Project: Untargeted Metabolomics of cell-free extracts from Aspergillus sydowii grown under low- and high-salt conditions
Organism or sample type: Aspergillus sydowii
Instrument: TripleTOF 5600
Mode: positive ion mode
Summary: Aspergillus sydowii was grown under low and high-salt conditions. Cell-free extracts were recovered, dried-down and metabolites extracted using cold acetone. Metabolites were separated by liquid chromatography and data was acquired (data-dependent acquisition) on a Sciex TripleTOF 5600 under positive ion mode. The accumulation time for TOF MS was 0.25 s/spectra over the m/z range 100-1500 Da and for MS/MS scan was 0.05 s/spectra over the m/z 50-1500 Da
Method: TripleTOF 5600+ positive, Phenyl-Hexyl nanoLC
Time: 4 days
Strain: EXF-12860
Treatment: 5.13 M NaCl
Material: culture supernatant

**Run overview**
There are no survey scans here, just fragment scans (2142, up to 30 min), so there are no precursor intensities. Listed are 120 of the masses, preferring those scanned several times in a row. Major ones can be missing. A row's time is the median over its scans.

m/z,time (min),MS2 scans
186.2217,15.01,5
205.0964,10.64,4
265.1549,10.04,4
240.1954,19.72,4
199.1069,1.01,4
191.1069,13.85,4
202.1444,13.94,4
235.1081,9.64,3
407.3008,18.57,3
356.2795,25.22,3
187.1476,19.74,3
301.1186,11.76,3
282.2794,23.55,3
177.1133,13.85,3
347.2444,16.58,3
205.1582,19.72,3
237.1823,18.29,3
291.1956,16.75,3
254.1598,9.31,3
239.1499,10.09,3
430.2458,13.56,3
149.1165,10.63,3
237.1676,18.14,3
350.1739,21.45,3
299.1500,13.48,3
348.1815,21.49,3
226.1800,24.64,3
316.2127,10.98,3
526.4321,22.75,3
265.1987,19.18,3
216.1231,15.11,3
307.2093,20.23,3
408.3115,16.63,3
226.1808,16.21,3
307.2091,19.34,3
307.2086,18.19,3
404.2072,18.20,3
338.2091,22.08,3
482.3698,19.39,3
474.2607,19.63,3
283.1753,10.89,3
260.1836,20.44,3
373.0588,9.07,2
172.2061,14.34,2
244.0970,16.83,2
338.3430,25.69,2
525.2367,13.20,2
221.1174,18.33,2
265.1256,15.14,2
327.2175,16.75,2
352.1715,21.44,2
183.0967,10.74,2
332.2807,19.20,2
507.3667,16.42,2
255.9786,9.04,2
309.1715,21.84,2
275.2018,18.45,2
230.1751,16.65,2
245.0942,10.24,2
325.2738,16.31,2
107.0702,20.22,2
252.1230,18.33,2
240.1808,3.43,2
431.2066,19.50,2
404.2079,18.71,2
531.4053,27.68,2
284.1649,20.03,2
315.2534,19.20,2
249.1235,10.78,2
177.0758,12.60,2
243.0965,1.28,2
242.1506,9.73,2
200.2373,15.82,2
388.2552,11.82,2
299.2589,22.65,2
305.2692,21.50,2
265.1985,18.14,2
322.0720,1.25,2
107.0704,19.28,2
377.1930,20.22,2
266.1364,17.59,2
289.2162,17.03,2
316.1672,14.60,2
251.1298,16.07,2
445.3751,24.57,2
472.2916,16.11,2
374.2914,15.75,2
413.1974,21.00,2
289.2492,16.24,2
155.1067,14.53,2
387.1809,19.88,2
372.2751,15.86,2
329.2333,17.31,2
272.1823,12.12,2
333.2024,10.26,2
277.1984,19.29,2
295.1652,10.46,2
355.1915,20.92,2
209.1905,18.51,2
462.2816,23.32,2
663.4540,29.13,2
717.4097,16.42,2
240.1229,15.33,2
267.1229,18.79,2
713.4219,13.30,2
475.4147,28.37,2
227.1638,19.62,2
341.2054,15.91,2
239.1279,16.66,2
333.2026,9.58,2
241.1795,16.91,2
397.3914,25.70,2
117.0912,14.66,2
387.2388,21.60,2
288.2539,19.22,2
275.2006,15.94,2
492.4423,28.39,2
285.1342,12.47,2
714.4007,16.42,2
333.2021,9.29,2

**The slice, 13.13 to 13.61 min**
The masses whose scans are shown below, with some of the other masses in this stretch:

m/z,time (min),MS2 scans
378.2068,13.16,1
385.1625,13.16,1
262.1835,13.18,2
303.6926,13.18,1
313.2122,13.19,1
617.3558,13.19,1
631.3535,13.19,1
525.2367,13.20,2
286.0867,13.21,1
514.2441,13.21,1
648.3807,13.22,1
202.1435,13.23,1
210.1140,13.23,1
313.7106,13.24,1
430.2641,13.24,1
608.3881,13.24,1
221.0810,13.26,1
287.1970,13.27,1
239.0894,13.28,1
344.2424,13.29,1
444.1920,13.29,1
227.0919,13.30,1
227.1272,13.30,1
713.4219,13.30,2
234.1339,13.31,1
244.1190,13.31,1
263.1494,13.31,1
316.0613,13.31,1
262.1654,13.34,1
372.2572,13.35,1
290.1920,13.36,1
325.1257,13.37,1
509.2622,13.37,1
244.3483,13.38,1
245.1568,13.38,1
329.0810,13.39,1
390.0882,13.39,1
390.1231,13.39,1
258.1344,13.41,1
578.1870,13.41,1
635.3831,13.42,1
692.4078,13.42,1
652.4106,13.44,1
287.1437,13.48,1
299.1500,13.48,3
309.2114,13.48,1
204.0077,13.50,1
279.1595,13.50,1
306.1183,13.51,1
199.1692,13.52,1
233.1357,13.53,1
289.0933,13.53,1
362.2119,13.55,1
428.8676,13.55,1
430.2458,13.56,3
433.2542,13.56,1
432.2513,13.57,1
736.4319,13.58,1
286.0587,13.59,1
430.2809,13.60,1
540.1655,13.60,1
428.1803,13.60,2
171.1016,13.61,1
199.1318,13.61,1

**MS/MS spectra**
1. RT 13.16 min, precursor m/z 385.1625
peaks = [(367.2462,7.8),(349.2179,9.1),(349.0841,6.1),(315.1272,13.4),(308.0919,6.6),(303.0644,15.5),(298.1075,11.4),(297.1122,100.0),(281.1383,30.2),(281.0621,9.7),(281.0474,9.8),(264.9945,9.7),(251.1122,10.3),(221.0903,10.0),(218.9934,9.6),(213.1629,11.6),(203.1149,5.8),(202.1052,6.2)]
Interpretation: C20H26NaO6+; most likely C20H26O6 as [M+Na]+. No structure assigned. (p = 0.76)

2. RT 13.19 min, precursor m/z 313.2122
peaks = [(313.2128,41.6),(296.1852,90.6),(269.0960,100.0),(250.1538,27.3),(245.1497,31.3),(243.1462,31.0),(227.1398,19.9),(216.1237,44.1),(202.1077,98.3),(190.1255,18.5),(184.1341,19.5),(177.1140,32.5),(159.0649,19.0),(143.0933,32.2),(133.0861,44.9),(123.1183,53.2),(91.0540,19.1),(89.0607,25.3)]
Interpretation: Neutral losses: NH3 to 296.1852, C5H8 to 245.1497. By mass alone: 123.1183 C9H15+, 91.0540 C7H7+, 89.0607 C4H9O2+.

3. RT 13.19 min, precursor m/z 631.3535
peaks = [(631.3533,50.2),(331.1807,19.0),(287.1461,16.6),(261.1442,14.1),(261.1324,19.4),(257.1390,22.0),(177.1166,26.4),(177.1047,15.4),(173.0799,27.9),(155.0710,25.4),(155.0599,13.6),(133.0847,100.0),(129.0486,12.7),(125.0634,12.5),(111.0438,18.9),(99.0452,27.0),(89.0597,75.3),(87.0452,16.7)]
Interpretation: Tentative composition C28H55O15+. Another ion of the same compound would help confirm this.

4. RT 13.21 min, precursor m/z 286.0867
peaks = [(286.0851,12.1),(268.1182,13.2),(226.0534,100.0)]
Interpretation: Candidate ion formulas, none certain: C11H16N3O4S+ 0.41.

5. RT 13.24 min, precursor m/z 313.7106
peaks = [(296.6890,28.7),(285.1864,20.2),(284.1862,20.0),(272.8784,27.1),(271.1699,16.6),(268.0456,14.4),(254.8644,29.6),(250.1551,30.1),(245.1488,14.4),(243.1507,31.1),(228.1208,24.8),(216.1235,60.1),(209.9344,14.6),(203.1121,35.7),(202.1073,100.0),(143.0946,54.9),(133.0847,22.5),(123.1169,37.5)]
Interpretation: Unassigned.

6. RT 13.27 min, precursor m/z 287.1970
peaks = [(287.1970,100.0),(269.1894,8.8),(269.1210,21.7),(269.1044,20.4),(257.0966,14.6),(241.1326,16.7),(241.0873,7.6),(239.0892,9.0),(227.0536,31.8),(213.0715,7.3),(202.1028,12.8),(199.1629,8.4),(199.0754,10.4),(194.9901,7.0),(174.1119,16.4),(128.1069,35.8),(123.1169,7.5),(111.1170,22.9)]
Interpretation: Tentative composition C14H27N2O4+.

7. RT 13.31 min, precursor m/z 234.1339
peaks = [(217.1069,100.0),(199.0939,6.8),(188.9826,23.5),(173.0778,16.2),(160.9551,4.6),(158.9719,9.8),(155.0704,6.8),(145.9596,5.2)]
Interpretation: [M+NH4]+ of C10H16O5; best candidate, uncertain: Lactone G (AA-DEG), O=C1CCCCC(=O)OCCOCCO1. The call may need more than this one scan. (p = 0.58).
Peak formulas, by exact mass: 155.0704 C8H11O3+; 217.1069 C10H17O5+ (NH3 lost)
Possible structures for C10H16O5 [M+NH4]+ (probability): Lactone G (AA-DEG), O=C1CCCCC(=O)OCCOCCO1 (58%); not listed (42%)

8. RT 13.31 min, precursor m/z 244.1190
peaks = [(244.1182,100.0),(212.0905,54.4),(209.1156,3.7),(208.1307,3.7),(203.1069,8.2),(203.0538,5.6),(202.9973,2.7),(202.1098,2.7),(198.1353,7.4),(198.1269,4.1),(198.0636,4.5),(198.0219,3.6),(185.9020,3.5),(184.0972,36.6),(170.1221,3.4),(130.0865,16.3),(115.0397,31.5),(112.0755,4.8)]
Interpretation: Tentative composition C11H18NO5+. Another ion of the same compound would help confirm this. (p = 0.60).
Peak formulas, by exact mass: 115.0397 C5H7O3+; 184.0972 C9H14NO3+ (C2H4O2 lost); 244.1182 C11H18NO5+ precursor

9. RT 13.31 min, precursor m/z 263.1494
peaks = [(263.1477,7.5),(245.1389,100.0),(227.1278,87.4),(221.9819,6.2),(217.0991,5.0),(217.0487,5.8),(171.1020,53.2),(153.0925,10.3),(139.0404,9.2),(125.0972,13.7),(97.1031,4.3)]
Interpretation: C12H23O6+; most likely C12H22O6 as [M+H]+. No structure assigned. (p = 0.94). Likely class: Hydroxy acids and derivatives.
Peak formulas, by exact mass: 125.0972 C8H13O+; 139.0404 C7H7O3+; 153.0925 C9H13O2+; 171.1020 C9H15O3+ (C3H8O3 lost); 227.1278 C12H19O4+ (2 H2O lost); 245.1389 C12H21O5+ (H2O lost); 263.1477 C12H23O6+ precursor

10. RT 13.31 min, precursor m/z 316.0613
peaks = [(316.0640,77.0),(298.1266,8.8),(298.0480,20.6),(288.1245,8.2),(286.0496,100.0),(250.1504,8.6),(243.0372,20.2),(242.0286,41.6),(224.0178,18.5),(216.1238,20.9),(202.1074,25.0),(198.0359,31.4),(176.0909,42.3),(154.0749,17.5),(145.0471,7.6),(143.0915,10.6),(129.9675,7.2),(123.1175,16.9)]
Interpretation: Neutral losses: CH2O to 286.0496.

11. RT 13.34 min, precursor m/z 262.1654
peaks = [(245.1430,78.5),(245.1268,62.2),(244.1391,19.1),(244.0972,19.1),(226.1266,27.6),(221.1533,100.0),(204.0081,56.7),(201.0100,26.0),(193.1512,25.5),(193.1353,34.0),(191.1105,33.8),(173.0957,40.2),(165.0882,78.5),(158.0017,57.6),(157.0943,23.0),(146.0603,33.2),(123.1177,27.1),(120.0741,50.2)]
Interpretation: Tentative composition C12H24NO5+. The call may need more than this one scan.

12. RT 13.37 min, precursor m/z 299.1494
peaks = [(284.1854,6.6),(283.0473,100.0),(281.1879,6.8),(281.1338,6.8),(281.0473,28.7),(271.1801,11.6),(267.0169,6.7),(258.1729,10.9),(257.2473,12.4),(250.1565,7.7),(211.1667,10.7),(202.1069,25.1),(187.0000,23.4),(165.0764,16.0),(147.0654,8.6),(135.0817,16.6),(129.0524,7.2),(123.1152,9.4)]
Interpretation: Composition C15H23O6+; not identified further. A better scan would help confirm this. Much of the strong signal is not assigned to this ion.

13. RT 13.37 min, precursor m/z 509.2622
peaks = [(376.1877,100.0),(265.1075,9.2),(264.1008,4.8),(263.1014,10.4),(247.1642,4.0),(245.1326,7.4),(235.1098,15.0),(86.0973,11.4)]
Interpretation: C24H37N4O8+; most likely C24H36N4O8 as [M+H]+. No structure assigned. (p = 0.92). Likely class: Polypeptides.
Peak formulas, by exact mass: 86.0973 C5H12N+; 235.1098 C12H15N2O3+; 245.1326 C19H17+; 247.1642 C11H23N2O4+; 376.1877 C19H26N3O5+

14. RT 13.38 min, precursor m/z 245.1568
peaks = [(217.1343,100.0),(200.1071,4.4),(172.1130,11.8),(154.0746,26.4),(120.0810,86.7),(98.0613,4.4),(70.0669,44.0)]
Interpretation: Unknown.

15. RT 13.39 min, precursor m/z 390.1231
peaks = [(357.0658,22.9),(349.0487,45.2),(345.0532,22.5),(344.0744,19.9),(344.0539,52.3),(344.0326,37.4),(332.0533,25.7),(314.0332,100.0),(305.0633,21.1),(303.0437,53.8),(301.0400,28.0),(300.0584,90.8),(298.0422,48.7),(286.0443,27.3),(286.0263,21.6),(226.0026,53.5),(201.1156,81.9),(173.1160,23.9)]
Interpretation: Tentative composition C19H21ClN3O4+.

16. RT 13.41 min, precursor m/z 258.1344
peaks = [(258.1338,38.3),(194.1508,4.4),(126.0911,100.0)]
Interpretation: Candidate ion formulas, none certain: C12H20NO5+ 0.22. Neutral losses: C5H8O4 to 126.0911.

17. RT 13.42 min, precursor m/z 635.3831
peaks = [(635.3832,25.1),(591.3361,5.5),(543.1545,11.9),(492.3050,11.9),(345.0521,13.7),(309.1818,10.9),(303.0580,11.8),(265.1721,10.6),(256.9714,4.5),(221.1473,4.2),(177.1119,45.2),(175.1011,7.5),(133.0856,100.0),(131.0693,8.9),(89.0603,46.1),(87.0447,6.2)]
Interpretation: [M+H]+ of C28H58O15; best candidate, uncertain: HO-PEG14-OH, OCCOCCOCCOCCOCCOCCOCCOCCOCCOCCOCCOCCOCCOCCO. (p = 0.61). Likely class: Organooxygen compounds.
Peak formulas, by exact mass: 87.0447 C4H7O2+; 89.0603 C4H9O2+; 133.0856 C6H13O3+; 177.1119 C8H17O4+; 303.0580 C8H15O12+; 635.3832 C28H59O15+ precursor
Possible structures for C28H58O15 [M+H]+ (probability): HO-PEG14-OH, OCCOCCOCCOCCOCCOCCOCCOCCOCCOCCOCCOCCOCCOCCO (61%); not listed (39%)

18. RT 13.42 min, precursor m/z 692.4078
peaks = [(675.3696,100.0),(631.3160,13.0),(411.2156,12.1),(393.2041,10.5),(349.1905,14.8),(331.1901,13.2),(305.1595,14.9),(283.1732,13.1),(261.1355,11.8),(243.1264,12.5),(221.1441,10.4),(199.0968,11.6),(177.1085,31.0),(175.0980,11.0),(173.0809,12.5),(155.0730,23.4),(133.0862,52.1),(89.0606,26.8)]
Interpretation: Composition C30H62NO16+; not identified further. A better scan would help confirm this. (p = 0.93).
Peak formulas, by exact mass: 89.0606 C4H9O2+; 133.0862 C6H13O3+; 155.0730 C11H9N+•; 173.0809 C8H13O4+; 175.0980 C8H15O4+; 199.0968 C10H15O4+; 243.1264 C15H17NO2+•; 261.1355 C12H21O6+; 305.1595 C14H25O7+; 331.1901 C20H27O4+; 349.1905 C19H27NO5+•

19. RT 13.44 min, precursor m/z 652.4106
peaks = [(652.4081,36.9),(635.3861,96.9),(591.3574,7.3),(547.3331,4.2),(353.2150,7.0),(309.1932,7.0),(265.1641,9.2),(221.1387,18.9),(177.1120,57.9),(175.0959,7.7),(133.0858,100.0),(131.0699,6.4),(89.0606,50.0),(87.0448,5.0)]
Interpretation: Appears at about the same time as scan 17, and the two masses fit one molecule, C28H58O15, as [M+H]+ there and [M+NH4]+ here. Formula C28H58O15, ion [M+NH4]+. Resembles HO-PEG14-OH (OCCOCCOCCOCCOCCOCCOCCOCCOCCOCCOCCOCCOCCOCCO) but not peak for peak; possibly an isomer.
Peak formulas, by exact mass: 87.0448 C4H7O2+; 89.0606 C4H9O2+; 131.0699 C6H11O3+; 133.0858 C6H13O3+; 175.0959 C8H15O4+; 177.1120 C8H17O4+; 221.1387 C10H21O5+; 309.1932 C14H29O7+; 635.3861 C28H59O15+ (NH3 lost); 652.4081 C28H62NO15+ precursor

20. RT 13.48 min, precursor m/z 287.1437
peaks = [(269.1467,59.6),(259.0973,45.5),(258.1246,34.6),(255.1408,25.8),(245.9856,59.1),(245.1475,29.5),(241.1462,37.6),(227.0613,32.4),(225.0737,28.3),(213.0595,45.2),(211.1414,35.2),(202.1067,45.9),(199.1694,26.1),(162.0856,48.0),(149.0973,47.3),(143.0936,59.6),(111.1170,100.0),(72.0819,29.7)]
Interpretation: By mass alone: 149.0973 C10H13O+, 111.1170 C8H15+, 72.0819 C4H10N+.

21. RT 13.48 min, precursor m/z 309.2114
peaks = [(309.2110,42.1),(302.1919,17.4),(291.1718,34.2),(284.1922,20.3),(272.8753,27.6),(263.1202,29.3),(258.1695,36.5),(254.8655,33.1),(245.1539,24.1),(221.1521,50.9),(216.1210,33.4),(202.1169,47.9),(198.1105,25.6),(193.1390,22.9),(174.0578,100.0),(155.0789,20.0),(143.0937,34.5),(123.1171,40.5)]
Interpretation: By mass alone: 123.1171 C9H15+.

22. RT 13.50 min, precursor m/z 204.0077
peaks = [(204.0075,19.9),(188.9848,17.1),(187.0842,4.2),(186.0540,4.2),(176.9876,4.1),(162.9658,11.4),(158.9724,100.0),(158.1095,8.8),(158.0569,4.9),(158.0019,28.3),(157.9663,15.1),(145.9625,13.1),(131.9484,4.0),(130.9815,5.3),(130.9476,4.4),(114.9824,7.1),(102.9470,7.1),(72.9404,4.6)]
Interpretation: Reads as inorganic or metal-containing ion. (p = 0.80)

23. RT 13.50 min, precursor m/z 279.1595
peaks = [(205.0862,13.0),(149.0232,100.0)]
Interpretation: [M+H]+ of C16H22O4; a weak lead is Dibutyl phthalate, CCCCOC(=O)c1ccccc1C(=O)OCCCC or something close to it. (p = 0.64). Likely class: Benzene and substituted derivatives.
Peak formulas, by exact mass: 149.0232 C8H5O3+; 205.0862 C12H13O3+ (C4H10O lost)
Possible structures for C16H22O4 [M+H]+ (probability): Dibutyl phthalate, CCCCOC(=O)c1ccccc1C(=O)OCCCC (43%); Butyl isobutyl phthalate, CCCCOC(=O)c1ccccc1C(=O)OCC(C)C (14%); Octyl hydrogen phthalate, CCCCCCCCOC(=O)c1ccccc1C(=O)O (8%); not listed (35%)

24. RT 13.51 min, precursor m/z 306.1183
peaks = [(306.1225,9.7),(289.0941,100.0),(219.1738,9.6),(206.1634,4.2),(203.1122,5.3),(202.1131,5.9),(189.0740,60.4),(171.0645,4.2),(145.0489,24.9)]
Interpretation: Unknown.

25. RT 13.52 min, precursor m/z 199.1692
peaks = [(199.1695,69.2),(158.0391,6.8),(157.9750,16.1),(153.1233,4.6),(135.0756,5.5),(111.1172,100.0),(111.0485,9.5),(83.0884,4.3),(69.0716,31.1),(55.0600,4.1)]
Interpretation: C12H23O2+; most likely C12H22O2 as [M+H]+. No structure assigned. A better scan would help confirm this. (p = 0.72).
Peak formulas, by exact mass: 111.1172 C8H15+ (C4H8O2 lost); 199.1695 C12H23O2+ precursor
Possible structures (probability): 1-Octen-3-yl butyrate, C=CC(CCCCC)OC(=O)CCC as [M+H]+ (11%); CC(C)C(=O)OCC(C)(C)C(O)C(C)C as [M+H-H2O]+ (3%); not listed (86%)

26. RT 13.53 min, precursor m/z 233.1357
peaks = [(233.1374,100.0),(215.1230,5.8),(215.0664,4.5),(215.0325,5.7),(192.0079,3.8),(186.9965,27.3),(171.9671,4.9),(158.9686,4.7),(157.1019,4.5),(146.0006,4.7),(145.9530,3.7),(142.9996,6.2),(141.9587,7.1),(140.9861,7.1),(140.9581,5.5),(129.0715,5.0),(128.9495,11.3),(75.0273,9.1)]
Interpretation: By mass alone: 157.1019 C12H13+.

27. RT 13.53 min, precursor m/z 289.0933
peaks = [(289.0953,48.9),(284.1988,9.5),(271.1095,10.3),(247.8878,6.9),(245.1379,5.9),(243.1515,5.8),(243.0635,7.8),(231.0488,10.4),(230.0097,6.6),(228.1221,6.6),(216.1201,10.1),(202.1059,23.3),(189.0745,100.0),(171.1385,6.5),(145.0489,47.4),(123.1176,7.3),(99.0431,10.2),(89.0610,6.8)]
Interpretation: By mass alone: 89.0610 C4H9O2+.

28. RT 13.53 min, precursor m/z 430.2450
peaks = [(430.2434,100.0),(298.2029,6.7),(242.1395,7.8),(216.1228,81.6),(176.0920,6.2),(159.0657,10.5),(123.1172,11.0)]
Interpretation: Likely COC(=O)CCC(=O)OCCN1C(C)(C)CC(OC(=O)CCC(=O)OC)CC1(C)C (C21H35NO8, [M+H]+). (p = 0.76). Likely class: Carboxylic acids and derivatives.
Peak formulas, by exact mass: 123.1172 C9H15+; 159.0657 C7H11O4+; 176.0920 C7H14NO4+; 216.1228 C10H18NO4+; 242.1395 C12H20NO4+; 298.2029 C16H28NO4+; 430.2434 C21H36NO8+ precursor
Possible structures for C21H35NO8 [M+H]+ (probability): COC(=O)CCC(=O)OCCN1C(C)(C)CC(OC(=O)CCC(=O)OC)CC1(C)C (76%); not listed (24%)

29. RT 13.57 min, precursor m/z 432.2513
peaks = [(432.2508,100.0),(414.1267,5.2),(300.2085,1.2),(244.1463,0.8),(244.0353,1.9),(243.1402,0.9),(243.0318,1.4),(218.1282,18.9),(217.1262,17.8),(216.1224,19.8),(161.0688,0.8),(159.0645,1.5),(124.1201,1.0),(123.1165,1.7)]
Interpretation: Tentative composition C21H36NO8+. The selected precursor is its M+2 isotope peak.

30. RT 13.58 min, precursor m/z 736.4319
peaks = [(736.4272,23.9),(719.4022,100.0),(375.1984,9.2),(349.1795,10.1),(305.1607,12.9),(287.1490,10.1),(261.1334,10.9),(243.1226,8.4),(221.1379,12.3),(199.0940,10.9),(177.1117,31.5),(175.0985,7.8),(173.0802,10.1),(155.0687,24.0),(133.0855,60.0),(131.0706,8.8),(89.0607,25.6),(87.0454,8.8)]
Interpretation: Tentative composition C32H66NO17+. (p = 0.56).
Peak formulas, by exact mass: 87.0454 C4H7O2+; 89.0607 C4H9O2+; 131.0706 C6H11O3+; 133.0855 C6H13O3+; 173.0802 C8H13O4+; 177.1117 C8H17O4+; 221.1379 C10H21O5+; 243.1226 C12H19O5+; 261.1334 C12H21O6+; 287.1490 C14H23O6+; 305.1607 C14H25O7+; 349.1795 C23H25O3+; 375.1984 C25H27O3+; 736.4272 C32H66NO17+ precursor

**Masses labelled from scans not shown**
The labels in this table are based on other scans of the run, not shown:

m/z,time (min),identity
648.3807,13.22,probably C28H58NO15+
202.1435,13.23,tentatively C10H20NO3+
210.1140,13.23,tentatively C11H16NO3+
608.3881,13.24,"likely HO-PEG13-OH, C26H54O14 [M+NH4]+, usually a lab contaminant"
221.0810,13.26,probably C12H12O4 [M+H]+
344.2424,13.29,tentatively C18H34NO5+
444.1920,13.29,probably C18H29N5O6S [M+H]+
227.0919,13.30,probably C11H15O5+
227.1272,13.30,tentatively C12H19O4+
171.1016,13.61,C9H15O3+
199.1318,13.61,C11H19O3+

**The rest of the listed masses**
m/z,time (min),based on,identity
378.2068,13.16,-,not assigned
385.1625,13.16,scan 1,probably C20H26O6 [M+Na]+
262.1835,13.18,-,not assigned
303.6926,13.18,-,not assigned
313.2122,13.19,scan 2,not assigned
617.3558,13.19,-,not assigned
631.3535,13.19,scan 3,"tentatively C28H55O15+, in a PEG-type series, so probably a contaminant"
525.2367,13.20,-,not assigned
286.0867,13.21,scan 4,not assigned
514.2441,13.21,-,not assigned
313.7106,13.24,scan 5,not assigned
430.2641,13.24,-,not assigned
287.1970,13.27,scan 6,tentatively C14H27N2O4+
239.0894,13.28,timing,"probably [M+Na]+ of the molecule that gives 234.1339 (tentatively Lactone G (AA-DEG)), usually a lab contaminant"
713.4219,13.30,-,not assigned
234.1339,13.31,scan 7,"tentatively Lactone G (AA-DEG), C10H16O5 [M+NH4]+, usually a lab contaminant"
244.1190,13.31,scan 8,tentatively C11H18NO5+
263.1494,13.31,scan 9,probably C12H22O6 [M+H]+
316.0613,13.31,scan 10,not assigned
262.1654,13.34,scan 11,tentatively C12H24NO5+
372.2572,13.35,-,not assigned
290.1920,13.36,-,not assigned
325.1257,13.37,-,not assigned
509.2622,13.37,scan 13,probably C24H36N4O8 [M+H]+
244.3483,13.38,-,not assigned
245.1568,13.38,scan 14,not assigned
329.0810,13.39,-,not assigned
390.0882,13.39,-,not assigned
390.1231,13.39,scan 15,tentatively C19H21ClN3O4+
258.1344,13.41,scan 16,not assigned
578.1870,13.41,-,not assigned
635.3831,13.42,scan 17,"tentatively HO-PEG14-OH, C28H58O15 [M+H]+, usually a lab contaminant"
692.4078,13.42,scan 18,probably C30H62NO16+
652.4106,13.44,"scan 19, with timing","probably [M+NH4]+ of the molecule that gives 635.3831 (tentatively HO-PEG14-OH), usually a lab contaminant"
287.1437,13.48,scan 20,not assigned
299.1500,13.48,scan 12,probably C15H23O6+ (the spectrum may be mixed)
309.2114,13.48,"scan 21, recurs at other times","not assigned (perhaps background, or a peak's tail)"
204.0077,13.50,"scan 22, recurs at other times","probably an inorganic or metal-containing ion (perhaps background, or a peak's tail)"
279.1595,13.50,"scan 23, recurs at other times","tentatively Dibutyl phthalate or an isomer, C16H22O4 [M+H]+, usually a lab contaminant (perhaps background, or a peak's tail)"
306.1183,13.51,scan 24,not assigned
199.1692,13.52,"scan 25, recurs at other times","probably C12H22O2 [M+H]+ (perhaps background, or a peak's tail)"
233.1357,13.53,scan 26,not assigned
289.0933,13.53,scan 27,not assigned
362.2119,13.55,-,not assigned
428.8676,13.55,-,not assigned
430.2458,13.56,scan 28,"likely COC(=O)CCC(=O)OCCN1C(C)(C)CC(OC(=O)CCC(=O)OC)CC1(C)C, C21H35NO8 [M+H]+, usually a lab contaminant"
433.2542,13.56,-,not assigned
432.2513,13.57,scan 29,perhaps an isotope peak of C21H36NO8+
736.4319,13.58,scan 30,tentatively C32H66NO17+
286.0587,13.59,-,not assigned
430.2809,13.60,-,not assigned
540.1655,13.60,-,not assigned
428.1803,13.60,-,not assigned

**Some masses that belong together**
- At 13.31 min, 2 masses probably come from one molecule, tentatively Lactone G (AA-DEG) (C10H16O5), usually a lab contaminant: 234.1339 [M+NH4]+ and 239.0894 [M+Na]+.
- At 13.42 min, 2 masses probably come from one molecule, tentatively HO-PEG14-OH (C28H58O15), usually a lab contaminant: 635.3831 [M+H]+ and 652.4106 [M+NH4]+.